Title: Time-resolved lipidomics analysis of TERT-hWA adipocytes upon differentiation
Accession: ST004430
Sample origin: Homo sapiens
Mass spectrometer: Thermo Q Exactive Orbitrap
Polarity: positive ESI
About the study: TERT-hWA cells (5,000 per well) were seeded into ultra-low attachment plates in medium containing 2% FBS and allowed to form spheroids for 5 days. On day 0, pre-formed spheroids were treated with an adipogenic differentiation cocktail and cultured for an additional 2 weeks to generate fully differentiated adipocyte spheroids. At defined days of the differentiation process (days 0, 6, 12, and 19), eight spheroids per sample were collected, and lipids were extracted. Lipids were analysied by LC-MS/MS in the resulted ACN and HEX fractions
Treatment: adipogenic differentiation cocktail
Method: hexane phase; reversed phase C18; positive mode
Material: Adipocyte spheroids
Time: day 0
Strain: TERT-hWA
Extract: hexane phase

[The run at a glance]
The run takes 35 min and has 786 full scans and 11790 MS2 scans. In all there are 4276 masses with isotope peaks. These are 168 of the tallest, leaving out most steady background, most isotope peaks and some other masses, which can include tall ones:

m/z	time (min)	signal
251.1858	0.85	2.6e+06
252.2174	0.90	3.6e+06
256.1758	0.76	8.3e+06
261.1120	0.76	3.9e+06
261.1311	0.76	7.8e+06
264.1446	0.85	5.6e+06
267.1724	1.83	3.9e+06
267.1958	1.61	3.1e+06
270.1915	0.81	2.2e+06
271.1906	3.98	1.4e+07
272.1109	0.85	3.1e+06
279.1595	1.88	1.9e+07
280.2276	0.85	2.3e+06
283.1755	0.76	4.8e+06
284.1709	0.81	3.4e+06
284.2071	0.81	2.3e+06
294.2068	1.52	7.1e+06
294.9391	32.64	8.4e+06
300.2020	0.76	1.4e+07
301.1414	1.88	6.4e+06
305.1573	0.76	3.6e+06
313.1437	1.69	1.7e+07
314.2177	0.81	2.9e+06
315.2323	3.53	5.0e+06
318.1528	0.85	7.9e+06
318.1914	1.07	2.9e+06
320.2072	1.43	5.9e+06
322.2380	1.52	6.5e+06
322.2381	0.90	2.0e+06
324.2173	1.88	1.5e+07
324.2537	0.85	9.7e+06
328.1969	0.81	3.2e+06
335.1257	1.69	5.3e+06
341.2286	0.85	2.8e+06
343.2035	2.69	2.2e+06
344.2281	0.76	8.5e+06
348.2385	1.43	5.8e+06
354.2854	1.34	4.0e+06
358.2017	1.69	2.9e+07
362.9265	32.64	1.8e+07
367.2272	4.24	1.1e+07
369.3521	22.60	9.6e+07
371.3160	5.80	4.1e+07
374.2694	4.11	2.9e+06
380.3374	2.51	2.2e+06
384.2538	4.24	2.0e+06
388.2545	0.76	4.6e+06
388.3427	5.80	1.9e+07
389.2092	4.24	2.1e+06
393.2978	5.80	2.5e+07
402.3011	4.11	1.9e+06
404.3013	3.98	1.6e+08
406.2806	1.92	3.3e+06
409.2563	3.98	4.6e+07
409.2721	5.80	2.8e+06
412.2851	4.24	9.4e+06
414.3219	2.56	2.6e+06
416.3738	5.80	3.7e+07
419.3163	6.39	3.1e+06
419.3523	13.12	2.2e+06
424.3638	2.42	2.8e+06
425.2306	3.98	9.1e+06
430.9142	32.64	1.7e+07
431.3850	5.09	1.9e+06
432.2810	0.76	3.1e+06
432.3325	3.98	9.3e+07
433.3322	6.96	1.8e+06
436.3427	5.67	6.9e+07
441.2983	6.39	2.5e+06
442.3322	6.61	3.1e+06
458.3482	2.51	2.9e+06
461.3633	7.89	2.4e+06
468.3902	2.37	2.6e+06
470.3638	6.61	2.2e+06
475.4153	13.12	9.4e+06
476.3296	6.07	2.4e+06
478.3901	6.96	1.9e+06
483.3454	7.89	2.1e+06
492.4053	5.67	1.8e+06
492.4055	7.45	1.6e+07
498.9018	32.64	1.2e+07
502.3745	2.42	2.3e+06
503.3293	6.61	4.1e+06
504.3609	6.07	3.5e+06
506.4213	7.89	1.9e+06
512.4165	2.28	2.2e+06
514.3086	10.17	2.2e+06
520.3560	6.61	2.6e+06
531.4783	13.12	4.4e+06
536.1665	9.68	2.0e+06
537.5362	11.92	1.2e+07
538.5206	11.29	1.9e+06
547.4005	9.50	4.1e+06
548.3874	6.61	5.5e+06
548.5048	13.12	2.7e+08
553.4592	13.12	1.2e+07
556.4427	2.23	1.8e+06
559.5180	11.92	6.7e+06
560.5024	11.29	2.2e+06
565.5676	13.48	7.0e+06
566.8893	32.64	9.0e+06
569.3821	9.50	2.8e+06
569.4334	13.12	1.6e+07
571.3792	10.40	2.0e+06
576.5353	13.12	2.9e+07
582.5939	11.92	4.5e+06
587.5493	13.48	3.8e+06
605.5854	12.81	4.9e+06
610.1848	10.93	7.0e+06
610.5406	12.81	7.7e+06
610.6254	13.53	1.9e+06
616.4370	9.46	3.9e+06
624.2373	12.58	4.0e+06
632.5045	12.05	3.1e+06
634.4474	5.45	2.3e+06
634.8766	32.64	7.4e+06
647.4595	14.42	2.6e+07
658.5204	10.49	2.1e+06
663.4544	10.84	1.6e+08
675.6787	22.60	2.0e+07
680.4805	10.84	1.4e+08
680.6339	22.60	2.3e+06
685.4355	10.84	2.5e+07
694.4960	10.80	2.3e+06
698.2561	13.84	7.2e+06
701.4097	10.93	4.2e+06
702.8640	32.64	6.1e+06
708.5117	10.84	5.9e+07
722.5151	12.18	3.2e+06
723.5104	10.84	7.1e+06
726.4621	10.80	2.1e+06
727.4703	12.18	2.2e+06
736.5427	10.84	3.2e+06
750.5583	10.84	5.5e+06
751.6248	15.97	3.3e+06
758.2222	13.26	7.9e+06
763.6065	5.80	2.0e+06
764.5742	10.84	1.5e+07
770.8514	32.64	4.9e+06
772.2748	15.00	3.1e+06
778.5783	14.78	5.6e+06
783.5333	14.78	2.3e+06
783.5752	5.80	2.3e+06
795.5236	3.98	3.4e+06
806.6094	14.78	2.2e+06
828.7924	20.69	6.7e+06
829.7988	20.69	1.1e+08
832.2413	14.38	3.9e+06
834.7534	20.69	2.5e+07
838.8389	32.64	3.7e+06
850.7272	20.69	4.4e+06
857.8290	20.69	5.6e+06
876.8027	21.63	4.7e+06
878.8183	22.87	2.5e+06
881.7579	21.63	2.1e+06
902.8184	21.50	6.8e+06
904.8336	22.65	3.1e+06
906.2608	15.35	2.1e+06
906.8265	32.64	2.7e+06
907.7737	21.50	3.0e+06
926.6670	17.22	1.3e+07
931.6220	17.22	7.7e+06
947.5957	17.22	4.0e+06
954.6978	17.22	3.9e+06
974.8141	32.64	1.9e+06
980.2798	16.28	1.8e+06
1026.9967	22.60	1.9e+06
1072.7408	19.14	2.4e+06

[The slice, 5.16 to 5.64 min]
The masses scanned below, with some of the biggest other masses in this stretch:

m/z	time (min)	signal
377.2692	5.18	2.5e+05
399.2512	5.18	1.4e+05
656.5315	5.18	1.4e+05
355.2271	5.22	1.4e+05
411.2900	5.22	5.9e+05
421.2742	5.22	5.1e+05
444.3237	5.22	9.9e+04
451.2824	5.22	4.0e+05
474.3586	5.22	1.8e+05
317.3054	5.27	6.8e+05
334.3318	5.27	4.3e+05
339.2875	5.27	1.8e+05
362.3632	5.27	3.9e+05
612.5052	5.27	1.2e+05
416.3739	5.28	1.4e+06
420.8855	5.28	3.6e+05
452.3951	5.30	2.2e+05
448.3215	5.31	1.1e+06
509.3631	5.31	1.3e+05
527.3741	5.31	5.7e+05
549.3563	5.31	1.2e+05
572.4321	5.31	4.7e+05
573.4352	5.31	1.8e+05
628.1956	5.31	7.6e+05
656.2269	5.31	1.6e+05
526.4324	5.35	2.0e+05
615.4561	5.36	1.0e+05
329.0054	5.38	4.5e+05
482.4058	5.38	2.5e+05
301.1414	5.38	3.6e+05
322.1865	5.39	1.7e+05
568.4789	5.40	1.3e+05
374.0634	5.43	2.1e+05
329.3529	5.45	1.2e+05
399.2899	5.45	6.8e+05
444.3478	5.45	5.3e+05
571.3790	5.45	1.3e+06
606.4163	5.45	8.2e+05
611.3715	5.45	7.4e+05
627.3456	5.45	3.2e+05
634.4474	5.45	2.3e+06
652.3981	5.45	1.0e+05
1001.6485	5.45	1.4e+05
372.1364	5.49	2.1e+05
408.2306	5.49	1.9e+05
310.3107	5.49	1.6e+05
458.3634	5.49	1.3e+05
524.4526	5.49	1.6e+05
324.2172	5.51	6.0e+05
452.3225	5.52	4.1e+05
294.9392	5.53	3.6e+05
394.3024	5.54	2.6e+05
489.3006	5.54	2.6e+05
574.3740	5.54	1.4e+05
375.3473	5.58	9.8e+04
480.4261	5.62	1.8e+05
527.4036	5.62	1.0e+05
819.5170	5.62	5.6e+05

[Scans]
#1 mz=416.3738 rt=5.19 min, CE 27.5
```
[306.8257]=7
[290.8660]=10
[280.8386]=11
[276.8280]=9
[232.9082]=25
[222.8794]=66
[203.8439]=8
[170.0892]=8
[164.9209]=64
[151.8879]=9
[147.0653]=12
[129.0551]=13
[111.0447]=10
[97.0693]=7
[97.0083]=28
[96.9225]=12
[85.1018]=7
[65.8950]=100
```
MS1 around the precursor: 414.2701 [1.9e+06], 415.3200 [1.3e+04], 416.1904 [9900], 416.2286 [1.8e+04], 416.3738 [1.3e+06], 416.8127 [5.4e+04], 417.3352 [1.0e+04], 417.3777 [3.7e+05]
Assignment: Ion formula probably C24H50NO4+. A better scan would help confirm this. Some main peaks are unassigned, so the spectrum may be mixed.

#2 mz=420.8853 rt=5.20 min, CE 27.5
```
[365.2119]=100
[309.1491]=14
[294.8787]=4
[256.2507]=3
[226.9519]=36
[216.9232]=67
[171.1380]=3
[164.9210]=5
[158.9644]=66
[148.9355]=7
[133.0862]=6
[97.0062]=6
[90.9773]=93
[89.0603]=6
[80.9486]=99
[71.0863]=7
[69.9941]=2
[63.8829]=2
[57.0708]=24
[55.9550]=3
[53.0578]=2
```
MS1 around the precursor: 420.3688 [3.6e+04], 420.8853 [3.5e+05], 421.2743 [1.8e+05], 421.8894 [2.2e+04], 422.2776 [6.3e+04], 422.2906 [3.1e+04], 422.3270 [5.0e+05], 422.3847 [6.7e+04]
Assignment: Reads as inorganic or metal-containing ion.

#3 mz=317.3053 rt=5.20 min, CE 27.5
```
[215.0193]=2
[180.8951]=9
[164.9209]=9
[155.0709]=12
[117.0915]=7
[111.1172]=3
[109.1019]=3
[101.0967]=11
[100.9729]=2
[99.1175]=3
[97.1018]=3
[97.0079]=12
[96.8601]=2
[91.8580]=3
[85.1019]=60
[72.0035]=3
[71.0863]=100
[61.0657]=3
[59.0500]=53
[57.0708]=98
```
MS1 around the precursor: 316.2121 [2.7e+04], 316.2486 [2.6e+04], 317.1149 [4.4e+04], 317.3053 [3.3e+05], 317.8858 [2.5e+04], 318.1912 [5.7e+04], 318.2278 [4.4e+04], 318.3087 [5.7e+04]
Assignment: Ion C19H41O3+, likely [M+H]+ of C19H40O3; structure open. Likely class: Organooxygen compounds.
Peak formulas, by exact mass: 57.0708 C4H9+; 59.0500 C3H7O+; 71.0863 C5H11+; 85.1019 C6H13+; 101.0967 C6H13O+; 117.0915 C6H13O2+

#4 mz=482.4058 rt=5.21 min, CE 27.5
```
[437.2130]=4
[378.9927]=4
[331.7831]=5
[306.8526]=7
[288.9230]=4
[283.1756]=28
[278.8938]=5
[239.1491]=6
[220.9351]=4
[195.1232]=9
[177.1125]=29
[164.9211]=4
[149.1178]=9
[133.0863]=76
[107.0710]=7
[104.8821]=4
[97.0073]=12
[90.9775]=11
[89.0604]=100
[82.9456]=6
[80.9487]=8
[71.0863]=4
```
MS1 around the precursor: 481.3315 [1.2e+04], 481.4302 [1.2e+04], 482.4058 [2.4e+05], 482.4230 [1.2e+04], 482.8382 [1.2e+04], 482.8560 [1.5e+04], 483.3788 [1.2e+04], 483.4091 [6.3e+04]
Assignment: Ion C25H56NO7+, likely [M+NH4]+ of C25H52O7; structure open.
Possible structures for C25H52O7 [M+NH4]+ (probability): CCCCCCCCCCCCCOCCOCCOCCOCCOCCOCCO, p=0.27; CCCCCCCCCCCC(C)OCCOCCOCCOCCOCCOCCO (in silico), p=0.08; something else, p=0.65
Peak formulas, by exact mass: 107.0710 C4H11O3+; 149.1178 C7H17O3+; 195.1232 C8H19O5+; 239.1491 C10H23O6+; 283.1756 C12H27O7+

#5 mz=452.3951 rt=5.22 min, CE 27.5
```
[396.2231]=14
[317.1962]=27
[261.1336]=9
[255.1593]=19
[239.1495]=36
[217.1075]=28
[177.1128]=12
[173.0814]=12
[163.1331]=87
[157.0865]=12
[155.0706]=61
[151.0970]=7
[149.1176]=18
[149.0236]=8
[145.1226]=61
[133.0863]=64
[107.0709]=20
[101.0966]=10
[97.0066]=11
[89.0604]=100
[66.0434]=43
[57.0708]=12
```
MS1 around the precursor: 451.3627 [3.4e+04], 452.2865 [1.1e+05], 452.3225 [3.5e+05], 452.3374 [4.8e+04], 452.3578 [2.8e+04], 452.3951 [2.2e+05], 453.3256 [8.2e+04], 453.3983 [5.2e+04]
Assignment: Ion C24H54NO6+, likely [M+NH4]+ of C24H50O6; structure open. The spectrum may be mixed.
Possible structures for C24H50O6 [M+NH4]+ (probability): CCCCCCCCCCCCCCOCCOCCOCCOCCOCCO, p=0.19; CCCCCCCCCCOCCOCCOCCOCCOCCOCCCC, p=0.09; something else, p=0.72
Peak formulas, by exact mass: 57.0708 C4H9+; 101.0966 C6H13O+; 107.0709 C4H11O3+; 145.1226 C8H17O2+; 149.1176 C7H17O3+; 151.0970 C6H15O4+; 155.0706 C8H11O3+; 157.0865 C8H13O3+; 163.1331 C8H19O3+; 173.0814 C8H13O4+; 239.1495 C10H23O6+

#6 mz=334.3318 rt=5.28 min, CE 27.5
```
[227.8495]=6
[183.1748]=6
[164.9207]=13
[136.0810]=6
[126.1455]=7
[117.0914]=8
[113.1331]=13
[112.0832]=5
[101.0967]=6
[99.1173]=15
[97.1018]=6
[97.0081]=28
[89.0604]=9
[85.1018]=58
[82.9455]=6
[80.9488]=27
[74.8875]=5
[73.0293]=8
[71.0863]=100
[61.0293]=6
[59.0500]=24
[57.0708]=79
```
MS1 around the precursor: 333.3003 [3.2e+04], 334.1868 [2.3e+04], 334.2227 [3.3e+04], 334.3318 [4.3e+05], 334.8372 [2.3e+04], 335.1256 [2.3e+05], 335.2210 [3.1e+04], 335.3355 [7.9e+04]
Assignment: Comes out with scan 3, and together they fit one molecule, C19H40O3, as [M+H]+ there and [M+NH4]+ here. That would make the ion C19H44NO3+.
Peak formulas, by exact mass: 57.0708 C4H9+; 59.0500 C3H7O+; 61.0293 C2H5O2+; 71.0863 C5H11+; 73.0293 C3H5O2+; 85.1018 C6H13+; 97.1018 C7H13+; 99.1173 C7H15+; 101.0967 C6H13O+; 113.1331 C8H17+; 117.0914 C6H13O2+; 183.1748 C12H23O+

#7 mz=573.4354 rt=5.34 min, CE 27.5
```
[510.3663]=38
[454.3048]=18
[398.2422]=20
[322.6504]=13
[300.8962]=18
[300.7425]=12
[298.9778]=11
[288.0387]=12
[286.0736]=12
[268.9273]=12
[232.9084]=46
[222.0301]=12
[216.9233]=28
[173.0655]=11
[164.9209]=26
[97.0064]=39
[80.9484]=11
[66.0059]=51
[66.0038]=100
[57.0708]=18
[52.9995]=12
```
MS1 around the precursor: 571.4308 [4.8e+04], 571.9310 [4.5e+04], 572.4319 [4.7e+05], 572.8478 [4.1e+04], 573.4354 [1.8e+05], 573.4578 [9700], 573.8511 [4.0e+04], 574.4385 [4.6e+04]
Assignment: Composition C35H58NO5+; not identified further. The selected precursor is its M+1 isotope peak.

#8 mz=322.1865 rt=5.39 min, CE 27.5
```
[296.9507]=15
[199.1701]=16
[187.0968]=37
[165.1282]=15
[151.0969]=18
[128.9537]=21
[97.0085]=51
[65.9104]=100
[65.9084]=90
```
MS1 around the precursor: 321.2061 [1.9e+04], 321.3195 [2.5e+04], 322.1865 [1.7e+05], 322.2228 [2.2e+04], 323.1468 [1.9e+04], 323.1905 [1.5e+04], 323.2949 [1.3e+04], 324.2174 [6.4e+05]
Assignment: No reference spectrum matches. No formula scored well. Fragments with one fitting formula: 151.0969 C6H15O4+.

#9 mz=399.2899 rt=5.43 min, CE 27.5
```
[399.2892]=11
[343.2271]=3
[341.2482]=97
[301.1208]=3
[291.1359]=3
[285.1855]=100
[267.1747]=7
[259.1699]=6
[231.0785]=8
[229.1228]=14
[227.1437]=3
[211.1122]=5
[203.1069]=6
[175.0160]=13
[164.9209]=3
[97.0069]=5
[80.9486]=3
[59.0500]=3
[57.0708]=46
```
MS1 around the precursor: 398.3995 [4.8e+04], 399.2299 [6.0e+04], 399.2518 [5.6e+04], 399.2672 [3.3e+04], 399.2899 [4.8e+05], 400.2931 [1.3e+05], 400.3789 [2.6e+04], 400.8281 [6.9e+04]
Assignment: Ion formula probably C26H39O3+.
Peak formulas, by exact mass: 57.0708 C4H9+; 203.1069 C13H15O2+; 211.1122 C15H15O+; 229.1228 C15H17O2+; 259.1699 C17H23O2+; 267.1747 C19H23O+; 285.1855 C19H25O2+; 341.2482 C23H33O2+ (loss of C3H6O); 399.2892 precursor

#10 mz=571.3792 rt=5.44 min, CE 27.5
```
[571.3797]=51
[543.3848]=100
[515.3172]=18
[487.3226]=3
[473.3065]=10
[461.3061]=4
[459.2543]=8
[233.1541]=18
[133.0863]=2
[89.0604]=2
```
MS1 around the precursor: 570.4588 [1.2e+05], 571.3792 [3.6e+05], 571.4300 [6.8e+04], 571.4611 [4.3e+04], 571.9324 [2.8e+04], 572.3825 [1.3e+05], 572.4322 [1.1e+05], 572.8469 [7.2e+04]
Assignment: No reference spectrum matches. Tentative formulas, best first: C38H51O4+, score 0.89. The first would be C38H50O4 as [M+H]+. Assuming C38H51O4+: fragments: 543.3848 C37H51O3+, 515.3172 C34H43O4+, 473.3065 C32H41O3+, 461.3061 C31H41O3+, 459.2543 C30H35O4+, 233.1541 C15H21O2+. Neutral losses: CO to 543.3848, C4H8 to 515.3172.

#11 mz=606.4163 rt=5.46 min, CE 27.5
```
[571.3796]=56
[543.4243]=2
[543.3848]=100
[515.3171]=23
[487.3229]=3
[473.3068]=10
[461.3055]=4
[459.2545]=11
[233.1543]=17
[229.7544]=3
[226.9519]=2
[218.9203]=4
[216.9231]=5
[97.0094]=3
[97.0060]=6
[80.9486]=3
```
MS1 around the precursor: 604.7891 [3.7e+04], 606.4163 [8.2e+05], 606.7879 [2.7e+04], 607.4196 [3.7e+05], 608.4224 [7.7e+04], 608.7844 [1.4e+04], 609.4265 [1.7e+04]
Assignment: Ion formula probably C38H56NO5+.
Peak formulas, by exact mass: 233.1543 C15H21O2+; 473.3068 C32H41O3+; 543.3848 C37H51O3+ (loss of CH5NO2); 571.3796 C38H51O4+ (loss of H2O + NH3)

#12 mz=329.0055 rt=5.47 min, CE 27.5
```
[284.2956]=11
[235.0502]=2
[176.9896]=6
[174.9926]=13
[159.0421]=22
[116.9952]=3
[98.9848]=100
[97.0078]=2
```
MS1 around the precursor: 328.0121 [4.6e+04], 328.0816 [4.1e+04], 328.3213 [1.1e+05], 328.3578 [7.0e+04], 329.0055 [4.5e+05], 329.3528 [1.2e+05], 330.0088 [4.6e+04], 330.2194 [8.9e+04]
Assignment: Ion formula probably C9H19Cl3O4P+. The selected precursor is its M+2 isotope peak.

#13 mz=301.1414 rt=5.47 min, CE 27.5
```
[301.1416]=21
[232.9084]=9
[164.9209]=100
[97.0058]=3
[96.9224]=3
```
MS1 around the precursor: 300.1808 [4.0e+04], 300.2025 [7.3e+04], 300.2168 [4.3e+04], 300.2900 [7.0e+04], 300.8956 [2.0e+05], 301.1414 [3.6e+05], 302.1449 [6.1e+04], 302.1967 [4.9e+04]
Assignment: Composition C16H22NaO4+; not identified further. This ion alone may not settle the call. Some main peaks are unassigned, so the spectrum may be mixed.

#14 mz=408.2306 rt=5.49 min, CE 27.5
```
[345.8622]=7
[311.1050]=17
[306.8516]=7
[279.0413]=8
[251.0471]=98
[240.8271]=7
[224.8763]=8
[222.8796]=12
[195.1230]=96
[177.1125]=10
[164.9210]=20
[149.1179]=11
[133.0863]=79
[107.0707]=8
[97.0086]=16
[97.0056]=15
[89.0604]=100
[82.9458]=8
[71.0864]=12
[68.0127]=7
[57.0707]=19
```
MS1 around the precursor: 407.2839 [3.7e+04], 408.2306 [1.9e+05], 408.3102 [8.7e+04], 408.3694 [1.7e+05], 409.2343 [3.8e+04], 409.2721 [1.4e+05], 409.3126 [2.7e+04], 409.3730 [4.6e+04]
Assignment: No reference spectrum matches. No formula scored well. Fragments with one fitting formula: 149.1179 C7H17O3+, 133.0863 C6H13O3+, 107.0707 C4H11O3+, 89.0604 C4H9O2+. Often a marker: 133.0863 (polyethylene glycol unit), 89.0604 (polyethylene glycol unit); isomers are possible. The spectrum may be mixed.

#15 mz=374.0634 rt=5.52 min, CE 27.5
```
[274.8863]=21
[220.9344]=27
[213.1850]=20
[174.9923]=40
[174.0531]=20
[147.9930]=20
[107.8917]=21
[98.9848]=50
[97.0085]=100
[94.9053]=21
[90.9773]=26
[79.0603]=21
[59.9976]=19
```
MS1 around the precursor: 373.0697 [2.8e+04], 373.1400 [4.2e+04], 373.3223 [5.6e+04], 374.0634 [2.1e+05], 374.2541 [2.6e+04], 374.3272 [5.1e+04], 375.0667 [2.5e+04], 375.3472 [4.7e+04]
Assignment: Reads as inorganic or metal-containing ion. A better scan would help confirm this.

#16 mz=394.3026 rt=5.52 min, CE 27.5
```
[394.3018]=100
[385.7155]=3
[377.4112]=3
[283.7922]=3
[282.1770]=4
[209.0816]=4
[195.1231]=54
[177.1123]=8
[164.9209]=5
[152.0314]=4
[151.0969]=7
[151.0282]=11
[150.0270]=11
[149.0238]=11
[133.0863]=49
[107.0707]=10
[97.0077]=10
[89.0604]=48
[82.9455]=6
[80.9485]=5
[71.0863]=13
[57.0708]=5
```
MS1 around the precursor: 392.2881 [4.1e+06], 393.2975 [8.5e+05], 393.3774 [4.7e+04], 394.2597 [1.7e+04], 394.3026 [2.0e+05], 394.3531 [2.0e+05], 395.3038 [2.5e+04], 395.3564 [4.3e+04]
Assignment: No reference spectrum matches. No formula scored well. Fragments with one fitting formula: 151.0969 C6H15O4+, 133.0863 C6H13O3+, 107.0707 C4H11O3+, 89.0604 C4H9O2+. Often a marker: 133.0863 (polyethylene glycol unit), 89.0604 (polyethylene glycol unit); isomers are possible. The spectrum may be mixed.

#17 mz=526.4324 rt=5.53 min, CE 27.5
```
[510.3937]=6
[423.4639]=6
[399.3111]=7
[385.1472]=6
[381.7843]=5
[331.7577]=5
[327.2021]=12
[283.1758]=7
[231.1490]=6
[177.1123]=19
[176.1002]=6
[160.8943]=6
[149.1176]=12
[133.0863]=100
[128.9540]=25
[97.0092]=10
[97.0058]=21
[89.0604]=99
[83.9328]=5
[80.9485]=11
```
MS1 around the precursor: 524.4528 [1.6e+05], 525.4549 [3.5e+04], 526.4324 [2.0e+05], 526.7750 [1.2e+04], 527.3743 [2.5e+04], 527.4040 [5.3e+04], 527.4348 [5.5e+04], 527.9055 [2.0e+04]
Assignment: Ion C27H60NO8+, likely [M+NH4]+ of C27H56O8; structure open. A better scan would help confirm this.
Possible structures for C27H56O8 [M+NH4]+ (probability): CCCCCCCCCCCCCOCCOCCOCCOCCOCCOCCOCCO, p=0.32; CC(C)CCCCCCCCCCOCCOCCOCCOCCOCCOCCOCCO, p=0.05; something else, p=0.63
Peak formulas, by exact mass: 149.1176 C7H17O3+; 283.1758 C12H27O7+; 327.2021 C14H31O8+

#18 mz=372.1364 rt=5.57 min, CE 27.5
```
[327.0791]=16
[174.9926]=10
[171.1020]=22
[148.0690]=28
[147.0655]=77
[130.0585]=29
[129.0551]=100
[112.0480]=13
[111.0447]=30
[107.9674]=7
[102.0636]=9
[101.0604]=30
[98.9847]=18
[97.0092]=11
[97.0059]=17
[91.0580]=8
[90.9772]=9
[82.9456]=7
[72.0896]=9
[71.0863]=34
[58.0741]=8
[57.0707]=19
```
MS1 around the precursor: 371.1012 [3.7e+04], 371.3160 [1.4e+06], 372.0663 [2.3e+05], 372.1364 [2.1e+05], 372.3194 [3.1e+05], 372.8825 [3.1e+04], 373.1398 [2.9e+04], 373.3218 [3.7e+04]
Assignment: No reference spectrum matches. No formula scored well. Fragments with one fitting formula: 171.1020 C9H15O3+, 147.0655 C6H11O4+, 129.0551 C6H9O3+, 111.0447 C6H7O2+, 101.0604 C5H9O2+. The spectrum may be mixed.

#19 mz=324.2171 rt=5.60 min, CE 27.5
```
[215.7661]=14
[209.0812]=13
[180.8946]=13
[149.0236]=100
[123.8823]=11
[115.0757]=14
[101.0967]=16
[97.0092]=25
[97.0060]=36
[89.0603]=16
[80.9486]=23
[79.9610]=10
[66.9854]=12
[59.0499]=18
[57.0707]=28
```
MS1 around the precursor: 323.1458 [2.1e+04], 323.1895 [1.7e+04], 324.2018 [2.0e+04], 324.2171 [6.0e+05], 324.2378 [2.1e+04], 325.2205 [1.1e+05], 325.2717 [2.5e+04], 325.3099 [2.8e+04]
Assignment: Ion C18H30NO4+, likely [M+NH4]+ of C18H26O4; structure open.
Possible structures for C18H26O4 [M+NH4]+ (probability): 2-O-heptyl 1-O-propyl benzene-1,2-dicarboxylate, CCCCCCCOC(=O)c1ccccc1C(=O)OCCC, p=0.11; 2-O-heptan-2-yl 1-O-propyl benzene-1,2-dicarboxylate, CCCCCC(C)OC(=O)c1ccccc1C(=O)OCCC, p=0.06; CCCOC(=O)c1ccccc1C(=O)OC(C(C)C)C(C)C, p=0.04; 2-O-heptan-3-yl 1-O-propyl benzene-1,2-dicarboxylate, CCCCC(CC)OC(=O)c1ccccc1C(=O)OCCC, p=0.04; CCCOC(=O)c1ccccc1C(=O)OC(C)CCC(C)C, p=0.03; something else, p=0.72
Peak formulas, by exact mass: 57.0707 C4H9+; 59.0499 C3H7O+; 101.0967 C6H13O+; 115.0757 C6H11O2+; 149.0236 C8H5O3+; 209.0812 C11H13O4+

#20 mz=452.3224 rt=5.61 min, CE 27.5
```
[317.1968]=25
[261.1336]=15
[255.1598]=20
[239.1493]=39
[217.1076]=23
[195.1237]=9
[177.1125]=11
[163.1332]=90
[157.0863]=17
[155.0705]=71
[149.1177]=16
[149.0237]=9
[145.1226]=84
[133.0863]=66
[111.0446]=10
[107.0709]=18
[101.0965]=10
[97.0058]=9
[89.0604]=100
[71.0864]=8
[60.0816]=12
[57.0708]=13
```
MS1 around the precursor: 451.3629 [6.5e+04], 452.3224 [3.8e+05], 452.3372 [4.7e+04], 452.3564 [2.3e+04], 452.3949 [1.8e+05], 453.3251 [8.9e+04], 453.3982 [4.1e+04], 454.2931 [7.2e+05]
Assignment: Likely Bis[2-(2-butoxyethoxy)ethyl] hexandioate, CCCCOCCOCCOC(=O)CCCCC(=O)OCCOCCOCCCC (C22H42O8, [M+NH4]+).
Possible structures for C22H42O8 [M+NH4]+ (probability): Bis[2-(2-butoxyethoxy)ethyl] hexandioate, CCCCOCCOCCOC(=O)CCCCC(=O)OCCOCCOCCCC, p=0.72; something else, p=0.28
Peak formulas, by exact mass: 57.0708 C4H9+ (*CCCC); 71.0864 C5H11+; 89.0604 C4H9O2+; 101.0965 C6H13O+ (*CCOCCCC); 107.0709 C4H11O3+; 111.0446 C6H7O2+; 133.0863 C6H13O3+; 145.1226 C8H17O2+ (*CCOCCOCCCC); 149.0237 C8H5O3+; 149.1177 C7H17O3+; 155.0705 C8H11O3+; 157.0863 C8H13O3+; 163.1332 C8H19O3+ (*OCCOCCOCCCC); 177.1125 C8H17O4+; 195.1237 C8H19O5+; 217.1076 C10H17O5+; 239.1493 C10H23O6+

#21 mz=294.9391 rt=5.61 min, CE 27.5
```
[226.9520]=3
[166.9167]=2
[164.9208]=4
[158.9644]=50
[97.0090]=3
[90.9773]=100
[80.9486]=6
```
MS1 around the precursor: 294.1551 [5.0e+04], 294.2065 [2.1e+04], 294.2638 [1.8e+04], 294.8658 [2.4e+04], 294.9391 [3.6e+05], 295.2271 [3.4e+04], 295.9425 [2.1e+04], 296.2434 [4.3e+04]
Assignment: Reads as salt cluster ion.

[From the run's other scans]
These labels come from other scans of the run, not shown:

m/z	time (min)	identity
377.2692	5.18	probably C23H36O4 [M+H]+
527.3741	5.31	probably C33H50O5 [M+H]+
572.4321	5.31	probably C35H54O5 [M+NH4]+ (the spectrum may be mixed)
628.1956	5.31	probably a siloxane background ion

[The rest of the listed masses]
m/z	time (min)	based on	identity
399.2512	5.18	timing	probably [M+Na]+ of the molecule that gives 377.2692 (C23H36O4)
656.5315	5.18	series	probably a PEG-type polymer or detergent, one of a series with steps of C2H4O
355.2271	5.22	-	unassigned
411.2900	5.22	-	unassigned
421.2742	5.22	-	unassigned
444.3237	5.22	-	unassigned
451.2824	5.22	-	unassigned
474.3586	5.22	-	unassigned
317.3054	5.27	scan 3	probably C19H40O3 [M+H]+
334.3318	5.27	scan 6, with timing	probably [M+NH4]+ of the molecule that gives 317.3054 (C19H40O3)
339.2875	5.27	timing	probably [M+Na]+ of the molecule that gives 317.3054 (C19H40O3)
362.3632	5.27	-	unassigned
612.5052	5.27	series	probably a PEG-type polymer or detergent, one of a series with steps of C2H4O
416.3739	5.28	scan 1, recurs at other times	tentatively C24H50NO4+ (the spectrum may be mixed) (perhaps background, or a peak's tail)
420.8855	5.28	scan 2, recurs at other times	probably an inorganic or metal-containing ion (perhaps background, or a peak's tail)
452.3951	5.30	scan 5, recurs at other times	probably C24H50O6 [M+NH4]+ (the spectrum may be mixed) (perhaps background, or a peak's tail)
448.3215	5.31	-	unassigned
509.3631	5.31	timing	probably [M+H-H2O]+ of the molecule that gives 527.3741 (C33H50O5)
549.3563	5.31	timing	probably [M+Na]+ of the molecule that gives 527.3741 (C33H50O5)
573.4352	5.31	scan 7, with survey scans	probably an isotope peak of 572.4321
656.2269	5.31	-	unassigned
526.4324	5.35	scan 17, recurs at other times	probably C27H56O8 [M+NH4]+ (perhaps background, or a peak's tail)
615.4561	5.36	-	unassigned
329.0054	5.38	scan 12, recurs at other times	perhaps an isotope peak of C9H19Cl3O4P+ (perhaps background, or a peak's tail)
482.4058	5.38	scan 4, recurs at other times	probably C25H52O7 [M+NH4]+ (perhaps background, or a peak's tail)
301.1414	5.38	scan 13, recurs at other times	probably C16H22NaO4+ (the spectrum may be mixed) (perhaps background, or a peak's tail)
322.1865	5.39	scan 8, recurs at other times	unassigned (perhaps background, or a peak's tail)
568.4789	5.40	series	probably a PEG-type polymer or detergent, one of a series with steps of C2H4O
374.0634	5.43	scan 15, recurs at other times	probably an inorganic or metal-containing ion (perhaps background, or a peak's tail)
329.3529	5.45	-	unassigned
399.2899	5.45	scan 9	tentatively C26H39O3+
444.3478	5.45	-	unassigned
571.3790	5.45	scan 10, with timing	probably [M+H-H2O]+ of the molecule that gives 606.4163 (tentatively C38H52O5)
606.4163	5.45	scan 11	tentatively C38H56NO5+, which with 611.3715, 627.3456 and 571.3790 fits [M+NH4]+ of C38H52O5
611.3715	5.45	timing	probably [M+Na]+ of the molecule that gives 606.4163 (tentatively C38H52O5)
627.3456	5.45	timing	probably [M+K]+ of the molecule that gives 606.4163 (tentatively C38H52O5)
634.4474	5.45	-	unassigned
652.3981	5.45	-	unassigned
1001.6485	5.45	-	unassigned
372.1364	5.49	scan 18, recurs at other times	unassigned (perhaps background, or a peak's tail)
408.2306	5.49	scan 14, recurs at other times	unassigned (perhaps background, or a peak's tail)
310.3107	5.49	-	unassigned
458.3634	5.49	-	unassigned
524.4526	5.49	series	probably a PEG-type polymer or detergent, one of a series with steps of C2H4O
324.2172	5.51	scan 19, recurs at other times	probably C18H26O4 [M+NH4]+ (perhaps background, or a peak's tail)
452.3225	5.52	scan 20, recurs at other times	likely Bis[2-(2-butoxyethoxy)ethyl] hexandioate, C22H42O8 [M+NH4]+, usually a lab contaminant (perhaps background, or a peak's tail)
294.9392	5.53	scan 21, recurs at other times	probably a salt cluster ion (perhaps background, or a peak's tail)
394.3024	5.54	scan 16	unassigned
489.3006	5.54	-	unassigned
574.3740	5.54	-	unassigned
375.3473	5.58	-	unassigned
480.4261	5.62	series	probably a PEG-type polymer or detergent, one of a series with steps of C2H4O
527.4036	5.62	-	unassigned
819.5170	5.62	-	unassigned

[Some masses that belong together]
- At 5.18 min, 2 masses probably come from one molecule, C23H36O4: 377.2692 [M+H]+ and 399.2512 [M+Na]+.
- At 5.27 min, 3 masses probably come from one molecule, C19H40O3: 317.3054 [M+H]+, 339.2875 [M+Na]+ and 334.3318 [M+NH4]+.
- At 5.31 min, 3 masses probably come from one molecule, C33H50O5: 527.3741 [M+H]+, 549.3563 [M+Na]+ and 509.3631 [M+H-H2O]+.
- At 5.45 min, 4 masses probably come from one molecule, C38H52O5: 606.4163 [M+NH4]+, 611.3715 [M+Na]+, 627.3456 [M+K]+ and 571.3790 [M+H-H2O]+.